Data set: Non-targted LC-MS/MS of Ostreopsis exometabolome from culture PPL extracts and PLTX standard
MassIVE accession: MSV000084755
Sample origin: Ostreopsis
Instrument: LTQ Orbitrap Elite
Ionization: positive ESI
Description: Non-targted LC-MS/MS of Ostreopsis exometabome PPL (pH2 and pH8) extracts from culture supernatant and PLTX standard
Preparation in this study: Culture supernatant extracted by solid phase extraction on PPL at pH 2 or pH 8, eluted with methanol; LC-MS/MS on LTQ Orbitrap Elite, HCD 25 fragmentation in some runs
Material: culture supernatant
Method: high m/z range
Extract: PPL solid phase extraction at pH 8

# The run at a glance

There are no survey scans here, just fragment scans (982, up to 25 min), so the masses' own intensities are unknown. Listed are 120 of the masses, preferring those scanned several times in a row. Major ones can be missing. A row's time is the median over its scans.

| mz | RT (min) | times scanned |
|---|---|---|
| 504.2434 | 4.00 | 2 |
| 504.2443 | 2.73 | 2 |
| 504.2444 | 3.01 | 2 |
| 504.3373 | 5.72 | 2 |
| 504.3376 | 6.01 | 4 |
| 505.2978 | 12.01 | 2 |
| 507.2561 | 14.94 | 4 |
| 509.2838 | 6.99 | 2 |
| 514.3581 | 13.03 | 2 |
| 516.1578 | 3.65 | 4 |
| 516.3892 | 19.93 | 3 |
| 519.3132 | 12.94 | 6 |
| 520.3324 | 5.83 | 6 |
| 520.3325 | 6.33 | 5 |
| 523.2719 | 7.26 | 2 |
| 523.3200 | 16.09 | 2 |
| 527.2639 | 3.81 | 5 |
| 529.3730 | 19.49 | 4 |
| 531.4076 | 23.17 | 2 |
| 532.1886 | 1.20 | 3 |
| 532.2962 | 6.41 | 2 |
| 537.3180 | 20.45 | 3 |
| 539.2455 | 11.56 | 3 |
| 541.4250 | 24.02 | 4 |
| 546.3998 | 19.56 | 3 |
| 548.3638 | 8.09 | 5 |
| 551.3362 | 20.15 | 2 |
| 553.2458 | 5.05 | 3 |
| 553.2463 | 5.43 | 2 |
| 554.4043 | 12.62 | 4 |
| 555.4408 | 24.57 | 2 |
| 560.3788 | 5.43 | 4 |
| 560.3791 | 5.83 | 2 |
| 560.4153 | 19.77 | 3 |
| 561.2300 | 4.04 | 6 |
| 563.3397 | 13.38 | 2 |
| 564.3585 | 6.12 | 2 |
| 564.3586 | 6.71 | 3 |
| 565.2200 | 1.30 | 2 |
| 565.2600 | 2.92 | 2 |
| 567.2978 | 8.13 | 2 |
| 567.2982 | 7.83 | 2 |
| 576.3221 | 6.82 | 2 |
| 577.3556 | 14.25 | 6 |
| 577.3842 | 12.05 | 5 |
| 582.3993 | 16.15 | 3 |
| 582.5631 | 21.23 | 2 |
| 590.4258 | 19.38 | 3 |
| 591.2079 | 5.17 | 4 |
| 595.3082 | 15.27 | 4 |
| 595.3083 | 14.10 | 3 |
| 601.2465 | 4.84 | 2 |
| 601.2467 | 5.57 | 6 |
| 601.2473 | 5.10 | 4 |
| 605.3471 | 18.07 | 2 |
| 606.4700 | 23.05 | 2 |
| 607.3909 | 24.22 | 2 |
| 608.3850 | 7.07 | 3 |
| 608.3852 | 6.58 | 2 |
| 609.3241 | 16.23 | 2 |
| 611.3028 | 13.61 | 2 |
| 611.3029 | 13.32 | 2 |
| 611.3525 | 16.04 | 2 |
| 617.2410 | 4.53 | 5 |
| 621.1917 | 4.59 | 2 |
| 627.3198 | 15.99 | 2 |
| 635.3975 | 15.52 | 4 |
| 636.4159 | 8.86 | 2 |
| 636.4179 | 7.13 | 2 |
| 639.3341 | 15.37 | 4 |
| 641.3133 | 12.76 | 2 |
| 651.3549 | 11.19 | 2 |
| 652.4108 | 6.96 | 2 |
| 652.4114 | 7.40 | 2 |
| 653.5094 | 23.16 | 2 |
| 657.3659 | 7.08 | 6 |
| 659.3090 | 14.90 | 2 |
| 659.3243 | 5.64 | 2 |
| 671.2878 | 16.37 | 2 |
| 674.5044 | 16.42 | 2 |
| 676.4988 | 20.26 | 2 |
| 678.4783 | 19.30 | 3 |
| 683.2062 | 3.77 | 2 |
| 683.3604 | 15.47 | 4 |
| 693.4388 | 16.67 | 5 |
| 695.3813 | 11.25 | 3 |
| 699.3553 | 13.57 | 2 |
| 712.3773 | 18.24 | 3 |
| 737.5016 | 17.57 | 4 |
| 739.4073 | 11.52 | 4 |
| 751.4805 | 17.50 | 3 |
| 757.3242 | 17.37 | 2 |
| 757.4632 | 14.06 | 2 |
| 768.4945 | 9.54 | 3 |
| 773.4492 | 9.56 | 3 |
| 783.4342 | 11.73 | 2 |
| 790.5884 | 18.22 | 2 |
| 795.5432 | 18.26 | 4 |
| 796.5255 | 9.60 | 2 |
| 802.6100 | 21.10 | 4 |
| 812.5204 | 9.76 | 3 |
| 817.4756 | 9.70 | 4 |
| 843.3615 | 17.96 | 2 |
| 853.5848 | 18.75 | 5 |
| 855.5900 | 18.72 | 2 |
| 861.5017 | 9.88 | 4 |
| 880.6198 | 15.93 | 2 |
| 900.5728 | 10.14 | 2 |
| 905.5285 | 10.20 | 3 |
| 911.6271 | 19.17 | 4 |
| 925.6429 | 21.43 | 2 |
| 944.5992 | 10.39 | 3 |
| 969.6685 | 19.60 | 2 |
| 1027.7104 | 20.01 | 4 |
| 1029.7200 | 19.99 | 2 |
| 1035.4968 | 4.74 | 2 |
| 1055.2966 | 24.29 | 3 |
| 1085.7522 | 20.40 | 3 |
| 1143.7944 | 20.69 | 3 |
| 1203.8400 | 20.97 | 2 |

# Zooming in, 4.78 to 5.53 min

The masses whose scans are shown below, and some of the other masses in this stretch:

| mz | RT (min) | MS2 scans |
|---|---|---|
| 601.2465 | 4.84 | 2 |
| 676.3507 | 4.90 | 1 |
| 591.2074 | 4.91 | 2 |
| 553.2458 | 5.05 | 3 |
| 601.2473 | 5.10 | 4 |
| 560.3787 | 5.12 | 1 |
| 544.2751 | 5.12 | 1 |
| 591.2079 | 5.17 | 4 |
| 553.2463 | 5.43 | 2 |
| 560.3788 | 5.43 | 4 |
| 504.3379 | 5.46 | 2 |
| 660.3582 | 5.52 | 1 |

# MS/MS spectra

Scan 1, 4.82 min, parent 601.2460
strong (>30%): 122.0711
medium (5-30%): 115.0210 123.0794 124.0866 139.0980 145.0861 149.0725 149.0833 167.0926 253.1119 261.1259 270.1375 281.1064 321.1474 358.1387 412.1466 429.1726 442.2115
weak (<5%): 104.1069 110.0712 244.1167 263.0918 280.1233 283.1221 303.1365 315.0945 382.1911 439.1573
Best ion formula, uncertain: C25H41N6O7S2+. Estimated probability 0.51.
Peak formulas, by exact mass:
- 442.2115 C19H32N5O5S+
- 382.1911 C17H28N5O3S+
- 253.1119 C11H17N4OS+
- 167.0926 C7H11N4O+
- 145.0861 C7H13O3+
- 139.0980 C6H11N4+
- 124.0866 C6H10N3+
- 123.0794 C8H11O+
- 122.0711 C6H8N3+
- 115.0210 C5H7OS+
- 104.1069 C5H14NO+

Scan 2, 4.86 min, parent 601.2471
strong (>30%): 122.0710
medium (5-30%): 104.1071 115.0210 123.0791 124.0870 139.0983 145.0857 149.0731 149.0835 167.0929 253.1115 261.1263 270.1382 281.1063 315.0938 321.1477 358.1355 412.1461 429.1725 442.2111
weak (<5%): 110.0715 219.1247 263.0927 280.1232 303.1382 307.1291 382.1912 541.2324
Best ion formula, uncertain: C25H41N6O7S2+. Estimated probability 0.51.
Peak formulas, by exact mass:
- 442.2111 C19H32N5O5S+
- 280.1232 C12H18N5OS+
- 270.1382 C11H20N5OS+
- 253.1115 C11H17N4OS+
- 167.0929 C7H11N4O+
- 145.0857 C7H13O3+
- 139.0983 C6H11N4+
- 124.0870 C6H10N3+
- 122.0710 C6H8N3+
- 115.0210 C5H7OS+
- 110.0715 C5H8N3+
- 104.1071 C5H14NO+

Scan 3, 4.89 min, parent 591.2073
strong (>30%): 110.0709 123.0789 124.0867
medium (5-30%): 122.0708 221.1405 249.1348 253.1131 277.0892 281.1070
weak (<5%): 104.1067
Fragments with one fitting formula: 124.0867 C6H10N3+, 122.0708 C6H8N3+, 110.0709 C5H8N3+. Often a marker: 110.0709 (histidine immonium); isomers are possible.

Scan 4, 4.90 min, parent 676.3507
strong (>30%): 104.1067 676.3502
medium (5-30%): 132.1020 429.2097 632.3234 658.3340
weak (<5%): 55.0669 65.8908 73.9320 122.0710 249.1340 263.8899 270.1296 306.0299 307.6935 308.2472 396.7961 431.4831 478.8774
Fragments with one fitting formula: 132.1020 C6H14NO2+, 122.0710 C6H8N3+, 104.1067 C5H14NO+. Often a marker: 104.1067 (choline); isomers are possible.

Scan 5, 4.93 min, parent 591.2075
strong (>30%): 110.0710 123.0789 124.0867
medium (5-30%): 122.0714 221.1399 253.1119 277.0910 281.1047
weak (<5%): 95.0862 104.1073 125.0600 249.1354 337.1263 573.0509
Fragments with one fitting formula: 124.0867 C6H10N3+, 110.0710 C5H8N3+. Often a marker: 110.0710 (histidine immonium); isomers are possible.

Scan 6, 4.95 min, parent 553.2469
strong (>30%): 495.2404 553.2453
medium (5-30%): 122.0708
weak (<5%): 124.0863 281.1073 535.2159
Fragments with one fitting formula: 124.0863 C6H10N3+, 122.0708 C6H8N3+.

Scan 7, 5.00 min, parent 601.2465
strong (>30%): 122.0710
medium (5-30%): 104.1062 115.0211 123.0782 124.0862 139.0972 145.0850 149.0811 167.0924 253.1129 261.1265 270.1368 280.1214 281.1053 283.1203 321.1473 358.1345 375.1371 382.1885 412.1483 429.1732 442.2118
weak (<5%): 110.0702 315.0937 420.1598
Best ion formula, uncertain: C25H41N6O7S2+. Estimated probability 0.51.
Peak formulas, by exact mass:
- 442.2118 C19H32N5O5S+
- 283.1203 C11H23O6S+
- 167.0924 C7H11N4O+
- 145.0850 C7H13O3+
- 139.0972 C6H11N4+
- 124.0862 C6H10N3+
- 122.0710 C6H8N3+
- 115.0211 C5H7OS+
- 110.0702 C5H8N3+
- 104.1062 C5H14NO+

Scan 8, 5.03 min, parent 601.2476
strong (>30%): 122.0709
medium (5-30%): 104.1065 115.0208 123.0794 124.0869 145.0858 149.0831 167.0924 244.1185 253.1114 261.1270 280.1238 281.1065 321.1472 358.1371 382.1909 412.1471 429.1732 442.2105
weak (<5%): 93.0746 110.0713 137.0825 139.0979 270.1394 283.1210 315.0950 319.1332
Best ion formula, uncertain: C25H41N6O7S2+. Estimated probability 0.51.
Peak formulas, by exact mass:
- 382.1909 C17H28N5O3S+
- 280.1238 C8H18N5O6+
- 253.1114 C11H17N4OS+
- 167.0924 C7H11N4O+
- 149.0831 C9H11NO+•
- 145.0858 C7H13O3+
- 137.0825 C6H9N4+
- 124.0869 C6H10N3+
- 123.0794 C8H11O+
- 122.0709 C6H8N3+
- 115.0208 C5H7OS+
- 110.0713 C5H8N3+
- 104.1065 C5H14NO+

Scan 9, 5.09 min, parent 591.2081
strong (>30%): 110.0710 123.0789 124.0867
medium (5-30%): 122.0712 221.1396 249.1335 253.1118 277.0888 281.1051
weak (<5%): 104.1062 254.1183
Fragments with one fitting formula: 124.0867 C6H10N3+, 110.0710 C5H8N3+. Often a marker: 110.0710 (histidine immonium); isomers are possible.

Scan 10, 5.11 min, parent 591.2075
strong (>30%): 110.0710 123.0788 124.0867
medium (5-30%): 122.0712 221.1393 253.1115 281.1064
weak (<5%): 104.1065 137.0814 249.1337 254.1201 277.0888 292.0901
Fragments with one fitting formula: 124.0867 C6H10N3+, 110.0710 C5H8N3+. Often a marker: 110.0710 (histidine immonium); isomers are possible.

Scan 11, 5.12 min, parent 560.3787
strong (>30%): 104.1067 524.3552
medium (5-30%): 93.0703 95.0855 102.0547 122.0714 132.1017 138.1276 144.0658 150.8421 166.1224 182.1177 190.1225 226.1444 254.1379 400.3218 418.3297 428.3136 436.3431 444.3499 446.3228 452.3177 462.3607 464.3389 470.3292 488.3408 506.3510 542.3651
Best ion formula, uncertain: C29H54NO9+. Estimated probability 0.55.
Peak formulas, by exact mass:
- 542.3651 C29H52NO8+ (H2O lost)
- 524.3552 C29H50NO7+ (2 H2O lost)
- 470.3292 C22H48NO9+ (C7H6 lost)
- 436.3431 C26H46NO4+
- 428.3136 C27H42NO3+
- 418.3297 C26H44NO3+
- 400.3218 C26H42NO2+
- 254.1379 C13H20NO4+
- 226.1444 C12H20NO3+
- 190.1225 C12H16NO+
- 182.1177 C10H16NO2+
- 166.1224 C10H16NO+
- 144.0658 C6H10NO3+
- 138.1276 C9H16N+
- 132.1017 C6H14NO2+
- 122.0714 C8H10O+•
- 104.1067 C5H14NO+
- 102.0547 C4H8NO2+
- 95.0855 C7H11+
- 93.0703 C7H9+

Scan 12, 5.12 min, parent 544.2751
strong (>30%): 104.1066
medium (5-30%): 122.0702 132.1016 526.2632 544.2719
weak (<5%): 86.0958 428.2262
Precursor ion composition C26H42NO11+; no structure assigned.
Peak formulas, by exact mass:
- 544.2719 precursor
- 526.2632 C26H40NO10+ (H2O lost)
- 428.2262 C21H34NO8+
- 132.1016 C6H14NO2+
- 104.1066 C5H14NO+
- 86.0958 C5H12N+

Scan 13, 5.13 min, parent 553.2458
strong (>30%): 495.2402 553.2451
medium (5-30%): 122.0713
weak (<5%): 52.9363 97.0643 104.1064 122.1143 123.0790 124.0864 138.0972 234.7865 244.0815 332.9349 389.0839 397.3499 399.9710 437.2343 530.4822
Fragments with one fitting formula: 124.0864 C6H10N3+, 104.1064 C5H14NO+.

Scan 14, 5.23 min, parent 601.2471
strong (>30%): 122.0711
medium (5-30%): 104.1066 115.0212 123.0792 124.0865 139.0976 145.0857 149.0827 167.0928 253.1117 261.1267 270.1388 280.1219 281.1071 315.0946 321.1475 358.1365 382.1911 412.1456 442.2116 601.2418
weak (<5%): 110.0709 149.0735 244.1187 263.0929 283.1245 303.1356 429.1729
Best ion formula, uncertain: C25H41N6O7S2+. Estimated probability 0.51.
Peak formulas, by exact mass:
- 601.2418 precursor
- 442.2116 C19H32N5O5S+
- 382.1911 C17H28N5O3S+
- 270.1388 C11H20N5OS+
- 253.1117 C11H17N4OS+
- 167.0928 C7H11N4O+
- 149.0827 C7H9N4+
- 145.0857 C7H13O3+
- 139.0976 C6H11N4+
- 124.0865 C6H10N3+
- 122.0711 C6H8N3+
- 115.0212 C5H7OS+
- 110.0709 C5H8N3+
- 104.1066 C5H14NO+

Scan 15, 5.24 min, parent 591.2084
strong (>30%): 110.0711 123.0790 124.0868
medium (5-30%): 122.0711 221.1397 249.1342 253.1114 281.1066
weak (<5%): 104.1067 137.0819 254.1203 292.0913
Ranked ion formulas (unconfirmed): C22H35N6O11S+, score 0.11. Fragments with one fitting formula: 124.0868 C6H10N3+, 122.0711 C6H8N3+, 110.0711 C5H8N3+. Often a marker: 110.0711 (histidine immonium); isomers are possible.

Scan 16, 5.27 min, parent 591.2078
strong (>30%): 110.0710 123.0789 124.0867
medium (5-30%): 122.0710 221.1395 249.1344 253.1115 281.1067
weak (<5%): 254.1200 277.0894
Ranked ion formulas (unconfirmed): C22H35N6O11S+, score 0.10. Fragments with one fitting formula: 124.0867 C6H10N3+, 122.0710 C6H8N3+, 110.0710 C5H8N3+. Often a marker: 110.0710 (histidine immonium); isomers are possible.

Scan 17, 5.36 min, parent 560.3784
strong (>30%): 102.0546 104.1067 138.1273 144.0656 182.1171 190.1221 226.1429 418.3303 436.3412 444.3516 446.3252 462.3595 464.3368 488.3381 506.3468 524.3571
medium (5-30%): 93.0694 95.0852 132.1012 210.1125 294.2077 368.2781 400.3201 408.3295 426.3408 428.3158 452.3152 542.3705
C29H54NO9+; most likely C29H53NO9 as [M+H]+. No structure assigned. Estimated probability 0.90.
Peak formulas, by exact mass:
- 542.3705 C29H52NO8+ (H2O lost)
- 524.3571 C29H50NO7+ (2 H2O lost)
- 506.3468 C29H48NO6+ (3 H2O lost)
- 488.3381 C29H46NO5+
- 464.3368 C27H46NO5+
- 446.3252 C27H44NO4+
- 436.3412 C26H46NO4+
- 428.3158 C27H42NO3+
- 418.3303 C26H44NO3+
- 408.3295 C21H46NO6+
- 400.3201 C26H42NO2+
- 368.2781 C21H38NO4+
- 226.1429 C12H20NO3+
- 210.1125 C11H16NO3+
- 190.1221 C12H16NO+
- 182.1171 C10H16NO2+
- 144.0656 C6H10NO3+
- 138.1273 C9H16N+
- 132.1012 C6H14NO2+
- 104.1067 C5H14NO+
- 102.0546 C4H8NO2+
- 95.0852 C7H11+
- 93.0694 C7H9+

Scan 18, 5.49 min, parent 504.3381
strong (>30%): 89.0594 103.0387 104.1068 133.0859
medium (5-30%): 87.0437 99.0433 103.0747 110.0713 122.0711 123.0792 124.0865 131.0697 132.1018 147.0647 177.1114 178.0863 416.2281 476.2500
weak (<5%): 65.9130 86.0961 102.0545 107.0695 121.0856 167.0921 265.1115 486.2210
Best ion formula, uncertain: C22H50NO11+. Estimated probability 0.86. Class: Organooxygen compounds.
Peak formulas, by exact mass:
- 178.0863 C10H12NO2+
- 177.1114 C8H17O4+
- 147.0647 C6H11O4+
- 133.0859 C6H13O3+
- 131.0697 C6H11O3+
- 121.0856 C5H13O3+
- 107.0695 C4H11O3+
- 103.0747 C5H11O2+
- 103.0387 C4H7O3+
- 99.0433 C5H7O2+
- 89.0594 C4H9O2+
- 87.0437 C4H7O2+

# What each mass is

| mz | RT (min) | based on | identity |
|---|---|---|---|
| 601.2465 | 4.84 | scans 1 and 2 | tentatively C25H41N6O7S2+ |
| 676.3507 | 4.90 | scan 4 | not assigned |
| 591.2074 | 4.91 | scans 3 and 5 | not assigned |
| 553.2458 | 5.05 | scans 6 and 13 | not assigned |
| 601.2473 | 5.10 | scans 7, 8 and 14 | tentatively C25H41N6O7S2+ |
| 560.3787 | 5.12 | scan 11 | tentatively C29H54NO9+ |
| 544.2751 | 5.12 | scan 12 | C26H42NO11+ |
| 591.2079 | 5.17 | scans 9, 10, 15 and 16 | not assigned |
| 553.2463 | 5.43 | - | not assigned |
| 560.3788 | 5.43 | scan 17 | probably C29H53NO9 [M+H]+ |
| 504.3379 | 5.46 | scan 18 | tentatively C22H50NO11+, in a PEG-type series, so probably a contaminant |
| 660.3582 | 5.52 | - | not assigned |